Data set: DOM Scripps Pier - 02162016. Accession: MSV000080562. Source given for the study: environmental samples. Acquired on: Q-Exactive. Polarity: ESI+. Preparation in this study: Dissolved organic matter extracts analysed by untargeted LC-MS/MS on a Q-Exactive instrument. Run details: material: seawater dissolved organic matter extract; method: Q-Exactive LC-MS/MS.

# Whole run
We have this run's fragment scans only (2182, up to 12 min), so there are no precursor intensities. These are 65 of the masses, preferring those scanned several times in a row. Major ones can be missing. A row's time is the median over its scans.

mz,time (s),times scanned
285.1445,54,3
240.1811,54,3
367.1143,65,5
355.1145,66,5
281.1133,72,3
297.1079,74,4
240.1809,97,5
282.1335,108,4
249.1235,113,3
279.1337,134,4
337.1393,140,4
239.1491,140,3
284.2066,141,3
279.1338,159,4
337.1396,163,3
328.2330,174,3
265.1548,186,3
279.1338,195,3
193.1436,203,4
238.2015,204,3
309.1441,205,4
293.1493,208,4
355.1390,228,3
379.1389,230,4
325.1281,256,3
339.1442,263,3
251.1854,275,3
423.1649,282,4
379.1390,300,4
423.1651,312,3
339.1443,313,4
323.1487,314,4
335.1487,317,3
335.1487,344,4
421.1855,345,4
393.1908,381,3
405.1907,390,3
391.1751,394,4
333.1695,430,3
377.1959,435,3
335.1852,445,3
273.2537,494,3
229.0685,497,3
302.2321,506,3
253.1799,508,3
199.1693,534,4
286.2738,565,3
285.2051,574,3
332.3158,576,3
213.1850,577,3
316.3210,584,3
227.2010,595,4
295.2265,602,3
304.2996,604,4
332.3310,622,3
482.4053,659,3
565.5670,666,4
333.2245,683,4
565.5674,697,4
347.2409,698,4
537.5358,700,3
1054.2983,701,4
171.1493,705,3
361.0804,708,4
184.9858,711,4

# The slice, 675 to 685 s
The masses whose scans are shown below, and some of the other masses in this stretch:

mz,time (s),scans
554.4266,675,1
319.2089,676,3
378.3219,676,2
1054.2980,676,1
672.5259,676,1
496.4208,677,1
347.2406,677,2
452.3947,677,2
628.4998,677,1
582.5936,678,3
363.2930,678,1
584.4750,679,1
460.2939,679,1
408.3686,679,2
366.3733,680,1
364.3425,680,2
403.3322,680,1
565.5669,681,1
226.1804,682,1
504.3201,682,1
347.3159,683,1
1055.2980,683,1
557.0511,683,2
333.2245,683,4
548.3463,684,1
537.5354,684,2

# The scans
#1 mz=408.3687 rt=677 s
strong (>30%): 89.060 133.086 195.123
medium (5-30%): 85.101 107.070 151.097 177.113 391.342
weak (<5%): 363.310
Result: Tentatively 2-[2-[2-(2-tetradecoxyethoxy)ethoxy]ethoxy]ethanol, CCCCCCCCCCCCCCOCCOCCOCCOCCO or a related isomer (C22H46O5, [M+NH4]+).
Peaks:
- 391.342: C22H47O5+ loss of NH3
- 195.123: C8H19O5+
- 151.097: C6H15O4+
- 107.070: C4H11O3+
- 85.101: C6H13+

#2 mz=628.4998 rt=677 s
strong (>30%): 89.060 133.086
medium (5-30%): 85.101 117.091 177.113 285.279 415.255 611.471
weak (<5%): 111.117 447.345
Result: Tentatively CCCCCCCCCCCCCCOCCOCCOCCOCCOCCOCCOCCOCCOCCO or a related isomer (C32H66O10, [M+NH4]+). Class: Organooxygen compounds.
Peaks:
- 415.255: C18H39O10+
- 285.279: C18H37O2+
- 177.113: C8H17O4+
- 133.086: C6H13O3+
- 117.091: C6H13O2+
- 89.060: C4H9O2+
- 85.101: C6H13+

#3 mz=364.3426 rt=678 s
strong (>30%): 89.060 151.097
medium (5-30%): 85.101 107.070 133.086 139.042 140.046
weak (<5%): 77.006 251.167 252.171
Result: Tentatively 2-[2-(2-tetradecoxyethoxy)ethoxy]ethanol, CCCCCCCCCCCCCCOCCOCCOCCO or a related isomer (C20H42O4, [M+NH4]+).
Peaks:
- 151.097: C6H15O4+
- 107.070: C4H11O3+
- 85.101: C6H13+

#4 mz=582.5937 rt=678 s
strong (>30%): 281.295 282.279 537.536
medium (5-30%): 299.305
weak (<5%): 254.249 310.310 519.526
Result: Tentatively N-[2-(hexadecanoylamino)ethyl]octadecanamide, CCCCCCCCCCCCCCCCCC(=O)NCCNC(=O)CCCCCCCCCCCCCCC or a related isomer (C36H72N2O2, [M+NH4]+).
Peaks:
- 537.536: C34H69N2O2+ loss of C2H7N
- 299.305: C18H39N2O+
- 282.279: C18H36NO+
- 281.295: C18H37N2+

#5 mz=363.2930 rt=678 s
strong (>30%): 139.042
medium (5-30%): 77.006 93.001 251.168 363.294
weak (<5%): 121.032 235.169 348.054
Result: Ranked ion formulas (unconfirmed): C20H43O3S+ 0.79. The first would be C20H42O3S as [M+H]+. Assuming C20H43O3S+: fragment formulas: 251.168 C12H27O3S+, 139.042 C4H11O3S+, 93.001 C2H5O2S+, 77.006 C2H5OS+. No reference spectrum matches.

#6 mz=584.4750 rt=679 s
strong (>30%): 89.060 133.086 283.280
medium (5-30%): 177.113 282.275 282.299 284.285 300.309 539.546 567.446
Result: Tentatively CCCCCCCCCCCCCCOCCOCCOCCOCCOCCOCCOCCOCCO or a related isomer (C30H62O9, [M+NH4]+).
Peaks:
- 567.446: C30H63O9+ loss of NH3
- 177.113: C8H17O4+
- 133.086: C6H13O3+
- 89.060: C4H9O2+

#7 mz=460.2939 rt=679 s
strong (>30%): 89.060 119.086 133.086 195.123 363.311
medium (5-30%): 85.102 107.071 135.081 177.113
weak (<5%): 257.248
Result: Likely CCCCCCCCCCCCOCCOCCOCCOCCOS(=O)(=O)O or a close isomer (C20H42O8S, [M+NH4]+).
Peaks:
- 363.311: C20H43O5+ loss of H3NO3S
- 195.123: C8H19O5+
- 177.113: C8H17O4+
- 135.081: C9H11O+
- 133.086: C6H13O3+
- 119.086: C9H11+
- 107.071: C4H11O3+
- 89.060: C4H9O2+
- 85.102: C6H13+

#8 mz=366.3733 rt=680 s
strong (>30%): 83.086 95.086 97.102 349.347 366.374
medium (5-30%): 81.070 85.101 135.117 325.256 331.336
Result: Likely formula C24H47NO ([M+H]+, ion C24H48NO+). Class: Fatty Acyls.
Peaks:
- 366.374: precursor
- 349.347: C24H45O+ loss of NH3
- 331.336: C24H43+ loss of H2O + NH3
- 135.117: C10H15+
- 97.102: C7H13+
- 95.086: C7H11+
- 85.101: C6H13+
- 83.086: C6H11+
- 81.070: C6H9+

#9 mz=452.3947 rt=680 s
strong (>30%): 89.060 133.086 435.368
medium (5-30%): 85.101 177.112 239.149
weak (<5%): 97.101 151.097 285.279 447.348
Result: Tentatively CCCCCCCCCCCCCCOCCOCCOCCOCCOCCO or a related isomer (C24H50O6, [M+NH4]+). Class: Organooxygen compounds.
Peaks:
- 435.368: C24H51O6+ loss of NH3
- 239.149: C10H23O6+
- 151.097: C6H15O4+
- 85.101: C6H13+

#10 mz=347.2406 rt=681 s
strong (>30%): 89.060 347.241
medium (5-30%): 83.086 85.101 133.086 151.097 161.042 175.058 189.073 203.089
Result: Small ions: 151.097 C6H15O4+, 133.086 C6H13O3+, 89.060 C4H9O2+, 85.101 C6H13+, 83.086 C6H11+. Often a marker: 133.086 (polyethylene glycol unit), 89.060 (polyethylene glycol unit); isomers are possible. Formula: undetermined. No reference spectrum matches.

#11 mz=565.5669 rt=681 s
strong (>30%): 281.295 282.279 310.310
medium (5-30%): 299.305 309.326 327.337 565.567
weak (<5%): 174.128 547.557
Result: Elutes with scan 4, and together they fit one molecule, C36H72N2O2, as [M+NH4]+ there and [M+H]+ here. Likely N-[2-(hexadecanoylamino)ethyl]octadecanamide, CCCCCCCCCCCCCCCCCC(=O)NCCNC(=O)CCCCCCCCCCCCCCC or a close isomer (C36H72N2O2, [M+H]+).
Peaks:
- 565.567: precursor
- 327.337: C20H43N2O+
- 310.310: C20H40NO+
- 309.326: C20H41N2+
- 299.305: C18H39N2O+
- 282.279: C18H36NO+
- 281.295: C18H37N2+

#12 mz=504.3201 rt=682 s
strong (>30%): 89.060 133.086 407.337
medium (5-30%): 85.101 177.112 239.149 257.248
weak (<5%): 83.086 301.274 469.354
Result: Likely C12-alkyl-5-ethoxy-sulfate, CCCCCCCCCCCCOCCOCCOCCOCCOCCOS(=O)(=O)O or a close isomer (C22H46O9S, [M+NH4]+).
Peaks:
- 407.337: C22H47O6+ loss of H3NO3S
- 257.248: C16H33O2+
- 239.149: C10H23O6+
- 177.112: C8H17O4+
- 133.086: C6H13O3+
- 89.060: C4H9O2+
- 85.101: C6H13+

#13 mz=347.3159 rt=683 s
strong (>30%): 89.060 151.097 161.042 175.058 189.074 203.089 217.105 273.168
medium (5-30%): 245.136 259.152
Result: Comes out with scan 3, and the two masses fit one molecule, C20H42O4, as [M+NH4]+ there and [M+H]+ here. The ion is then C20H43O4+.

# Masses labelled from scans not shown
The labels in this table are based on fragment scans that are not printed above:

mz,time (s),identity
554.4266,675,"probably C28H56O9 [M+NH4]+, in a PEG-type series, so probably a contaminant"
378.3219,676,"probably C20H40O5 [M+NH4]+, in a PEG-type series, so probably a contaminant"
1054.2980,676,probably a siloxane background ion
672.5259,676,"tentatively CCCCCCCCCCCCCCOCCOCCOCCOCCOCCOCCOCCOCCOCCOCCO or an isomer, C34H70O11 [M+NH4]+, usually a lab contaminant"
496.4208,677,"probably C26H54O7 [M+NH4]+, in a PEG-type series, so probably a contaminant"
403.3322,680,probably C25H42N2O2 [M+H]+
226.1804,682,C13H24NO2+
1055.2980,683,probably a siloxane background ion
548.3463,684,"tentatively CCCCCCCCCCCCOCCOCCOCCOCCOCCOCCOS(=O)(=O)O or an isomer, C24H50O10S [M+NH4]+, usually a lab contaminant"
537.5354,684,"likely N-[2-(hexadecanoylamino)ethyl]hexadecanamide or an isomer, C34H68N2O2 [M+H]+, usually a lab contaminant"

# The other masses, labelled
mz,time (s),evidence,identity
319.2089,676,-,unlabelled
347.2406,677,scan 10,unlabelled
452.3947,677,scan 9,"tentatively CCCCCCCCCCCCCCOCCOCCOCCOCCOCCO or an isomer, C24H50O6 [M+NH4]+, usually a lab contaminant"
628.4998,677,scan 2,"tentatively CCCCCCCCCCCCCCOCCOCCOCCOCCOCCOCCOCCOCCOCCO or an isomer, C32H66O10 [M+NH4]+, usually a lab contaminant"
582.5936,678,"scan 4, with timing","probably [M+NH4]+ of the molecule that gives 565.5669 (likely N-[2-(hexadecanoylamino)ethyl]octadecanamide or an isomer), usually a lab contaminant"
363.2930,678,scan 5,unlabelled
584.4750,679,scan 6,"tentatively CCCCCCCCCCCCCCOCCOCCOCCOCCOCCOCCOCCOCCO or an isomer, C30H62O9 [M+NH4]+, usually a lab contaminant"
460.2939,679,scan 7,"likely CCCCCCCCCCCCOCCOCCOCCOCCOS(=O)(=O)O or an isomer, C20H42O8S [M+NH4]+, usually a lab contaminant"
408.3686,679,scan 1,"tentatively 2-[2-[2-(2-tetradecoxyethoxy)ethoxy]ethoxy]ethanol or an isomer, C22H46O5 [M+NH4]+, usually a lab contaminant"
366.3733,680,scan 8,probably C24H47NO [M+H]+
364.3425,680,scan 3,"tentatively 2-[2-(2-tetradecoxyethoxy)ethoxy]ethanol or an isomer, C20H42O4 [M+NH4]+, usually a lab contaminant"
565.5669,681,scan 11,"likely N-[2-(hexadecanoylamino)ethyl]octadecanamide or an isomer, C36H72N2O2 [M+H]+, usually a lab contaminant"
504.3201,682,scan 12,"likely C12-alkyl-5-ethoxy-sulfate or an isomer, C22H46O9S [M+NH4]+, usually a lab contaminant"
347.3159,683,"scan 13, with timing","probably [M+H]+ of the molecule that gives 364.3425 (tentatively 2-[2-(2-tetradecoxyethoxy)ethoxy]ethanol or an isomer), usually a lab contaminant"
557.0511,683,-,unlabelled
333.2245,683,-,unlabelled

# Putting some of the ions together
- At 680 s, 2 masses probably come from one molecule, tentatively 2-[2-(2-tetradecoxyethoxy)ethoxy]ethanol or an isomer (C20H42O4), usually a lab contaminant: 364.3425 [M+NH4]+ and 347.3159 [M+H]+.
- At 681 s, 2 masses probably come from one molecule, likely N-[2-(hexadecanoylamino)ethyl]octadecanamide or an isomer (C36H72N2O2), usually a lab contaminant: 565.5669 [M+H]+ and 582.5936 [M+NH4]+.